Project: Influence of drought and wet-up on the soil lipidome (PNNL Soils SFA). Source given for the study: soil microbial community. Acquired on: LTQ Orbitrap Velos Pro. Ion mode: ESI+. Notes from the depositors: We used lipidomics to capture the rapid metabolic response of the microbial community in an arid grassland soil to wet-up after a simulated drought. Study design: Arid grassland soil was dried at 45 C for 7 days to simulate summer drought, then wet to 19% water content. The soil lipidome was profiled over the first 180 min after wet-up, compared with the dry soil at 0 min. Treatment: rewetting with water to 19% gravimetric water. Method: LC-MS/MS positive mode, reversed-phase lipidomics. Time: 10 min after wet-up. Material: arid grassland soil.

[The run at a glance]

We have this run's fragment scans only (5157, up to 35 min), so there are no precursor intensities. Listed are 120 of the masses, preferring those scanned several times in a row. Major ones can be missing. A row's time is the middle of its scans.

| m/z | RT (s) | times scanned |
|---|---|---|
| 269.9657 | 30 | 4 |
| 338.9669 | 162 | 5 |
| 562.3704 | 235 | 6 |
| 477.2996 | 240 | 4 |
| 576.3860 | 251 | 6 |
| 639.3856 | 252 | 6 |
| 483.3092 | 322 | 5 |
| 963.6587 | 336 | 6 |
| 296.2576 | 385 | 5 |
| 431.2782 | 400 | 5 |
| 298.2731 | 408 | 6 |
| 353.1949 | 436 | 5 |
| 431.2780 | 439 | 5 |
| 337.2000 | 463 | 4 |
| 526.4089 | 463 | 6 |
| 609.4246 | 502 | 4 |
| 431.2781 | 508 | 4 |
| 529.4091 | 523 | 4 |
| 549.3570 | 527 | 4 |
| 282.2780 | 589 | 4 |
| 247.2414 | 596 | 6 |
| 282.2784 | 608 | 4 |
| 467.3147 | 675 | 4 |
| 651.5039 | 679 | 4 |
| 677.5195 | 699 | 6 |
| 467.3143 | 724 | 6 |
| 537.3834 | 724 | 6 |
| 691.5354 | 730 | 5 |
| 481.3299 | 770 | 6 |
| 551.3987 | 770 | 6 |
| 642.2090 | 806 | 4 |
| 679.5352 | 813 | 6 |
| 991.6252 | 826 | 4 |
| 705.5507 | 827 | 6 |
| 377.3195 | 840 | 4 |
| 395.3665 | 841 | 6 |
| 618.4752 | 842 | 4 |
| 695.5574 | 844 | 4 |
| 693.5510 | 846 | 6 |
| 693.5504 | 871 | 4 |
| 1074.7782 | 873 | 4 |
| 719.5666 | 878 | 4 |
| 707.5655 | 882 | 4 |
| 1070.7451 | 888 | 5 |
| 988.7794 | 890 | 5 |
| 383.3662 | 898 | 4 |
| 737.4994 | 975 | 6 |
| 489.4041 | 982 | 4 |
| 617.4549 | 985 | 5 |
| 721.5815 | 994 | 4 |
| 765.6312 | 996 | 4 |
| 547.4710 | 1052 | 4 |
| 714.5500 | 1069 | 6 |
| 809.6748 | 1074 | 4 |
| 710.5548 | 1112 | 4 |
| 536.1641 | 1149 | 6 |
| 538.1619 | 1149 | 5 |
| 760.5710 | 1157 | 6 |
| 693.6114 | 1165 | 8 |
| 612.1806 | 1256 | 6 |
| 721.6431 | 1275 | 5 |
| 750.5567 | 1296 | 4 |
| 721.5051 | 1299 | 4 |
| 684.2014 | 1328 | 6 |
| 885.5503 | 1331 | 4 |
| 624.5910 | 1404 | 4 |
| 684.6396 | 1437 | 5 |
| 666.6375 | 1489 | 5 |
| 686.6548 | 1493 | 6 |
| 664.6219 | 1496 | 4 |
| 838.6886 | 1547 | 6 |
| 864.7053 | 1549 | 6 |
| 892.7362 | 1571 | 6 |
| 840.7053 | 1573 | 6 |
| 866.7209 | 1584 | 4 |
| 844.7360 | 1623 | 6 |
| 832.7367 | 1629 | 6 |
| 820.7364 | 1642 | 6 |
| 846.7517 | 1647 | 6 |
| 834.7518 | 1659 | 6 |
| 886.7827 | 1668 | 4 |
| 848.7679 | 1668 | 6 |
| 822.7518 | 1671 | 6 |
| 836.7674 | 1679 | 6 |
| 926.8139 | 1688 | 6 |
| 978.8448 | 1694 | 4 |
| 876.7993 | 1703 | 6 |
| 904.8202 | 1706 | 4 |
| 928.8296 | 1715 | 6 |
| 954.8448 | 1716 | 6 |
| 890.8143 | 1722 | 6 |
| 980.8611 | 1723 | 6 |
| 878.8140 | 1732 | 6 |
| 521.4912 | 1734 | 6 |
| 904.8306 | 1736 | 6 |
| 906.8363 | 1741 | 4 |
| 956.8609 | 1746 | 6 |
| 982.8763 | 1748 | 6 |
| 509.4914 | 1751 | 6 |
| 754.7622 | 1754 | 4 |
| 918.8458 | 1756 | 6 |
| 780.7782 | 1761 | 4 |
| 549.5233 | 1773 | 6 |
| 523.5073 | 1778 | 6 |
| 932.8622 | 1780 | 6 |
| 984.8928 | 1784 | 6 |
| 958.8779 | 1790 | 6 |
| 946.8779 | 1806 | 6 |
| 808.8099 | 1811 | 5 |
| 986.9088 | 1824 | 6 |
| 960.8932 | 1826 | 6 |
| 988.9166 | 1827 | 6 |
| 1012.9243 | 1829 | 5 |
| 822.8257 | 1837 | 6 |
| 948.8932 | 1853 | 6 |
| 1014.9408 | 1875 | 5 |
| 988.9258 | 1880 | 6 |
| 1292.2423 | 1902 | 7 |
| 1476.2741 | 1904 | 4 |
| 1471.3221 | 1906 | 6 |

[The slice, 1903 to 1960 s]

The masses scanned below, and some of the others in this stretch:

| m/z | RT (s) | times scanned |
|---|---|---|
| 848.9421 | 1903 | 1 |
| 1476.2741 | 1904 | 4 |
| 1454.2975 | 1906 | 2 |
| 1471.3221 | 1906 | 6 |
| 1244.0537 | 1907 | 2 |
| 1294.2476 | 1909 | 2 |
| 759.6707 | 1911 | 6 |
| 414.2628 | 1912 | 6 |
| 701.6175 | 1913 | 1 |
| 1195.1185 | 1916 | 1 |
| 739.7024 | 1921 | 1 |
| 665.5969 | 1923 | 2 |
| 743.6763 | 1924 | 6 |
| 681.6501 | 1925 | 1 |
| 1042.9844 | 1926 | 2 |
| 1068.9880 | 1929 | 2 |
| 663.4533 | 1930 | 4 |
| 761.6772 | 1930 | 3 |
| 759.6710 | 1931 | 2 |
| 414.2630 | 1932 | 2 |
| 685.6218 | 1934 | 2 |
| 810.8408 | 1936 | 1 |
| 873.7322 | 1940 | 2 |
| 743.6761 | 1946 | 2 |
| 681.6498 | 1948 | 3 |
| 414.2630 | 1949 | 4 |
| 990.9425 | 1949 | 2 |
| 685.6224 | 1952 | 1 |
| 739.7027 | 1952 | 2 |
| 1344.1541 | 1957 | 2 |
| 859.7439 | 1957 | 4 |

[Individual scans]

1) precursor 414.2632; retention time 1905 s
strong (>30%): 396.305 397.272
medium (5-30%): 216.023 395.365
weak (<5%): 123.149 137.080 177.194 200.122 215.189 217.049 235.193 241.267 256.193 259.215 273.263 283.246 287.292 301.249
Best ion formula, uncertain: C25H36NO4+. This scan alone may not settle the call. Some main peaks are unassigned, so the spectrum may be mixed.

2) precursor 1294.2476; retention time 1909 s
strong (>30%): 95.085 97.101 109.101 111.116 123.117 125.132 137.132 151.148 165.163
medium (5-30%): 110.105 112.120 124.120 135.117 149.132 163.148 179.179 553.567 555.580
By mass alone: 165.163 C12H21+, 163.148 C12H19+, 151.148 C11H19+, 149.132 C11H17+, 137.132 C10H17+, 135.117 C10H15+, 125.132 C9H17+, 123.117 C9H15+, 111.116 C8H15+, 109.101 C8H13+, 97.101 C7H13+, 95.085 C7H11+.

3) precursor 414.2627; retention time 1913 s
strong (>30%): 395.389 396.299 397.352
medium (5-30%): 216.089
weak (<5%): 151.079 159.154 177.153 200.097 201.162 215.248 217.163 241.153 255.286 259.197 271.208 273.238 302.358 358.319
Ion formula C25H36NO4+; adduct and structure open. This scan alone may not settle the call. Some main peaks are unassigned, so the spectrum may be mixed.

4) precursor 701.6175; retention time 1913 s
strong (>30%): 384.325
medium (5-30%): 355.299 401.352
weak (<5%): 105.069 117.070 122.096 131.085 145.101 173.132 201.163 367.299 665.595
Tentatively CCCCCCC(O)CCCCCCCCCCC(=O)NCc1cccc(CNC(=O)CCCCCCCCCCC(O)CCCCCC)c1 or a related isomer (C44H80N2O4, [M+H]+).
Peaks:
401.352 C26H45N2O+
384.325 C26H42NO+
367.299 C26H39O+
355.299 C25H39O+
131.085 C10H11+

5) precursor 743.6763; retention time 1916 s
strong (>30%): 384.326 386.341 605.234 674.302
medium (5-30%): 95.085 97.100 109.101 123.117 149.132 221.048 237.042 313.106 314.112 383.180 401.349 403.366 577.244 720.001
Best ion formula, uncertain: C49H88N2NaO+. This scan alone may not settle the call.

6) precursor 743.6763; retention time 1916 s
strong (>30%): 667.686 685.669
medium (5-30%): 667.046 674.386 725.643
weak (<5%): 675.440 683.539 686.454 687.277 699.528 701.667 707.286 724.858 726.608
Best ion formula, uncertain: C49H88N2NaO+. This scan alone may not settle the call.

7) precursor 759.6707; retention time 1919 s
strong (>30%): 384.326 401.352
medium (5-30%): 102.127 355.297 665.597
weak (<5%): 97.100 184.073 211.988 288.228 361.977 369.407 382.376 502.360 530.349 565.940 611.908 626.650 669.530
By mass alone: 102.127 C6H16N+. Candidate ion formulas, none certain: C44H92N2O5P+, score 0.12.

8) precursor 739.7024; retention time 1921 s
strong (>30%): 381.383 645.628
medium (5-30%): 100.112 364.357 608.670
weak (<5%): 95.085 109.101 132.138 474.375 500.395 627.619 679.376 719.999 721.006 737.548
By mass alone: 100.112 C6H14N+. Candidate ion formulas, none certain: C49H91N2O2+, score 0.46; C44H91N4O4+, score 0.08.

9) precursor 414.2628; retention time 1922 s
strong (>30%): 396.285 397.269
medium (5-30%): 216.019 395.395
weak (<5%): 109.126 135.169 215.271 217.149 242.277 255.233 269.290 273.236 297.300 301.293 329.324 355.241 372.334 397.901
Ion formula C25H36NO4+; adduct and structure open. This scan alone may not settle the call. Some main peaks are unassigned, so the spectrum may be mixed.

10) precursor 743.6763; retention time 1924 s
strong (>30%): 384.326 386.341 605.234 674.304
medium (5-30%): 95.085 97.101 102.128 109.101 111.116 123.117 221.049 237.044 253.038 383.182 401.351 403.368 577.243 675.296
Best ion formula, uncertain: C49H88N2NaO+. This scan alone may not settle the call.
Peaks:
403.368 C26H47N2O+
386.341 C26H44NO+
384.326 C26H42NO+
123.117 C9H15+
111.116 C8H15+
109.101 C8H13+
102.128 C6H16N+
97.101 C7H13+
95.085 C7H11+

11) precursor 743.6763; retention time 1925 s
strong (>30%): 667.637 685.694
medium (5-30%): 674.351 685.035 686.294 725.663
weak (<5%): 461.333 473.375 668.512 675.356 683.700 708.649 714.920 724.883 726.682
Best ion formula, uncertain: C49H88N2NaO+. This scan alone may not settle the call. Some main peaks are unassigned, so the spectrum may be mixed.

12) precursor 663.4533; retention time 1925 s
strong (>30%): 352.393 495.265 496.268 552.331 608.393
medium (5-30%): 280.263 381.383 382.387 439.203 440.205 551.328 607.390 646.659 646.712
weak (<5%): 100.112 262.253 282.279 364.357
Ion formula C42H64O4P+; adduct and structure open.

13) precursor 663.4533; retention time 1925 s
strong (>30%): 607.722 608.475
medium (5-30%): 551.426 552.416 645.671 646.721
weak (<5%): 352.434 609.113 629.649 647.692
Ion formula C42H64O4P+; adduct and structure open. This scan alone may not settle the call.

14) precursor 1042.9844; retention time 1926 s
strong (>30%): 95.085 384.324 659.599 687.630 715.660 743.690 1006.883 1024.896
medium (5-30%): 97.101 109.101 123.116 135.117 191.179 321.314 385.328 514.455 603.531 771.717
By mass alone: 135.117 C10H15+, 123.116 C9H15+, 109.101 C8H13+, 97.101 C7H13+, 95.085 C7H11+.

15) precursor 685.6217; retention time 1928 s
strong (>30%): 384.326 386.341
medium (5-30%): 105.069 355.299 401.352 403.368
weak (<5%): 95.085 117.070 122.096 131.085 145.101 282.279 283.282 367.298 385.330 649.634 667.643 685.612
Best ion formula, uncertain: C44H81N2O3+.
Peaks:
403.368 C26H47N2O+
401.352 C26H45N2O+
386.341 C26H44NO+
384.326 C26H42NO+
355.299 C25H39O+
105.069 C8H9+
Ranked candidates for C44H80N2O3 [M+H]+:
CCCCCCCCCCCCCCCCCC(=O)NCc1cccc(CNC(=O)CCCCCCCCCCC(O)CCCCCC)c1 (15%)
CCCCCCCCCCCCCCCCCC(=O)NCc1ccc(CNC(=O)CCCCCCCCCCC(O)CCCCCC)cc1 (in silico) (4%)
none of these (81%)

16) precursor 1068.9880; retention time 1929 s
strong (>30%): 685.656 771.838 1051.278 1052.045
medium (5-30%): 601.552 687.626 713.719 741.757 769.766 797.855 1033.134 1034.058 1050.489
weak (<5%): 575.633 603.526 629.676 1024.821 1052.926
Best ion formula, uncertain: C69H130NO6+.

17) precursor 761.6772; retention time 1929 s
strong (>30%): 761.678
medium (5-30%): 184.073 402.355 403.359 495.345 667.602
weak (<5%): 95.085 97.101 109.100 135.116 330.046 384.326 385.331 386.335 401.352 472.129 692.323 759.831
By mass alone: 109.100 C8H13+, 97.101 C7H13+, 95.085 C7H11+.

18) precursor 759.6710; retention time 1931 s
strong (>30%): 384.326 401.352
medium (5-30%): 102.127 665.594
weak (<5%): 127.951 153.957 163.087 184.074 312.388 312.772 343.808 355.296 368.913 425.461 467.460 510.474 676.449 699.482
By mass alone: 102.127 C6H16N+. Candidate ion formulas, none certain: C44H92N2O5P+, score 0.15.

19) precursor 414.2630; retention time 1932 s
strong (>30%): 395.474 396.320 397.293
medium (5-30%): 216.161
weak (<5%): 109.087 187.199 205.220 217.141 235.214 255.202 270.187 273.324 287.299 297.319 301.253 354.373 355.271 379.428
Ion formula C25H36NO4+; adduct and structure open. This scan alone may not settle the call. Some main peaks are unassigned, so the spectrum may be mixed.

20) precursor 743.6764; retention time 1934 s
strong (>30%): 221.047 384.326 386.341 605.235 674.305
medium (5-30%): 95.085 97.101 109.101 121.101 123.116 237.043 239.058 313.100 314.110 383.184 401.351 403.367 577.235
Best ion formula, uncertain: C49H88N2NaO+. This scan alone may not settle the call.

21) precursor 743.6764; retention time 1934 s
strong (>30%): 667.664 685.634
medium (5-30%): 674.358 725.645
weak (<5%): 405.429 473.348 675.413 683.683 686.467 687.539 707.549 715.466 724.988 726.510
Best ion formula, uncertain: C49H88N2NaO+. This scan alone may not settle the call.
Peaks:
685.634 C46H82N2Na+ (loss of C3H6O)

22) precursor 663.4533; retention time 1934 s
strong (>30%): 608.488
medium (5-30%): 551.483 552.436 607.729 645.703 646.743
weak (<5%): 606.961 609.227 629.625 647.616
Ion formula C42H64O4P+; adduct and structure open. This scan alone may not settle the call. Some main peaks are unassigned, so the spectrum may be mixed.

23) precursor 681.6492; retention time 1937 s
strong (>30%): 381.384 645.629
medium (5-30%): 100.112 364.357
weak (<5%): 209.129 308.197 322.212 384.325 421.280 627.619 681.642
Tentatively CCCCCCC(O)CCCCCCCCCCC(=O)NCCCCCCNC(=O)CCCCCCCCCCC(O)CCCCCC or a related isomer (C42H84N2O4, [M+H]+).
Peaks:
681.642 precursor
645.629 C42H81N2O2+ (loss of 2 H2O)
381.384 C24H49N2O+
364.357 C24H46NO+
100.112 C6H14N+

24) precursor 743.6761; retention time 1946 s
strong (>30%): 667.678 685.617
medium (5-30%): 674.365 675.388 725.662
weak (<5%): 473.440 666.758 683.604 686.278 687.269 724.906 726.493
Best ion formula, uncertain: C49H88N2NaO+. This scan alone may not settle the call.

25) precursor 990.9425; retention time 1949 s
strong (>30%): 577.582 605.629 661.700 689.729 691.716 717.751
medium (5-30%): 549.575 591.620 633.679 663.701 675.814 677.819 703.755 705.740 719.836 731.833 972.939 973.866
Best ion formula, uncertain: C63H124NO6+.

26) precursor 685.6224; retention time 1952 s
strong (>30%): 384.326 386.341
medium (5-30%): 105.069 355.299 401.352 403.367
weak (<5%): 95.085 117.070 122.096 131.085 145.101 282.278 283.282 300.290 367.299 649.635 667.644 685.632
Best ion formula, uncertain: C44H81N2O3+.
Peaks:
403.367 C26H47N2O+
401.352 C26H45N2O+
386.341 C26H44NO+
384.326 C26H42NO+
355.299 C25H39O+
105.069 C8H9+
Ranked candidates for C44H80N2O3 [M+H]+:
CCCCCCCCCCCCCCCCCC(=O)NCc1cccc(CNC(=O)CCCCCCCCCCC(O)CCCCCC)c1 (15%)
CCCCCCCCCCCCCCCCCC(=O)NCc1ccc(CNC(=O)CCCCCCCCCCC(O)CCCCCC)cc1 (in silico) (4%)
none of these (81%)

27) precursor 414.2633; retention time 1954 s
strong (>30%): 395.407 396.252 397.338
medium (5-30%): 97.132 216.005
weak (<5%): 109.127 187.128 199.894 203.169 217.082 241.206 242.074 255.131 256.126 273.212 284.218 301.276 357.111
Best ion formula, uncertain: C25H36NO4+.

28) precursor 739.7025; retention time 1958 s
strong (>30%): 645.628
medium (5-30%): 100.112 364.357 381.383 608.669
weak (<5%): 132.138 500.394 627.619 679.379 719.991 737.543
By mass alone: 100.112 C6H14N+. Candidate ion formulas, none certain: C49H91N2O2+, score 0.44.

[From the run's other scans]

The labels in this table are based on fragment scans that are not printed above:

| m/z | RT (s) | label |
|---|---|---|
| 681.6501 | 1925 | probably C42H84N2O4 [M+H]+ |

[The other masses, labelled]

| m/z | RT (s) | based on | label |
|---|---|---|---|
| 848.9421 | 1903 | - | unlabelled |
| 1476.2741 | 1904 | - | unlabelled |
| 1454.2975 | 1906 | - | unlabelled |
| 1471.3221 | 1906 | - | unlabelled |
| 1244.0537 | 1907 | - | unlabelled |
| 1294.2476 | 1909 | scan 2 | unlabelled |
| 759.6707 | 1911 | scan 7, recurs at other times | unlabelled (perhaps background, or a peak's tail) |
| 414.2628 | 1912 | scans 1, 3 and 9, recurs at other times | tentatively C25H36NO4+ (the spectrum may be mixed) (perhaps background, or a peak's tail) |
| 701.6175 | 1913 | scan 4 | tentatively CCCCCCC(O)CCCCCCCCCCC(=O)NCc1cccc(CNC(=O)CCCCCCCCCCC(O)CCCCCC)c1 or an isomer, C44H80N2O4 [M+H]+, usually a lab contaminant |
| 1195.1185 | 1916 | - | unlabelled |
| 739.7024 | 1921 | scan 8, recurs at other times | unlabelled (perhaps background, or a peak's tail) |
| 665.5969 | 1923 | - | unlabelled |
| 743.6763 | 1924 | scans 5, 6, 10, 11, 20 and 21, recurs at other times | tentatively C49H88N2NaO+ (perhaps background, or a peak's tail) |
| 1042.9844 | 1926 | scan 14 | unlabelled |
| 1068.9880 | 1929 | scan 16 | tentatively C69H130NO6+ |
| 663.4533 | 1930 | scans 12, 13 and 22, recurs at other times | probably C42H64O4P+ (perhaps background, or a peak's tail) |
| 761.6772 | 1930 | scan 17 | unlabelled |
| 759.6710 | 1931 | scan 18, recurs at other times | unlabelled (perhaps background, or a peak's tail) |
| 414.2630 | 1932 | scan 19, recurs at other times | probably C25H36NO4+ (the spectrum may be mixed) (perhaps background, or a peak's tail) |
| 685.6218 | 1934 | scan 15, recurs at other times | tentatively C44H81N2O3+ (perhaps background, or a peak's tail) |
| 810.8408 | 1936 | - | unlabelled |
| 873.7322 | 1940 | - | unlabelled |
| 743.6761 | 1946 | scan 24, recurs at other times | tentatively C49H88N2NaO+ (perhaps background, or a peak's tail) |
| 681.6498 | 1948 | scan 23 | tentatively CCCCCCC(O)CCCCCCCCCCC(=O)NCCCCCCNC(=O)CCCCCCCCCCC(O)CCCCCC or an isomer, C42H84N2O4 [M+H]+, usually a lab contaminant |
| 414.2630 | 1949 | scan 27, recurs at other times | tentatively C25H36NO4+ (perhaps background, or a peak's tail) |
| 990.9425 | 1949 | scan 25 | tentatively C63H124NO6+ |
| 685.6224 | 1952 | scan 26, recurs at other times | tentatively C44H81N2O3+ (perhaps background, or a peak's tail) |
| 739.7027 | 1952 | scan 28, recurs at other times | unlabelled (perhaps background, or a peak's tail) |
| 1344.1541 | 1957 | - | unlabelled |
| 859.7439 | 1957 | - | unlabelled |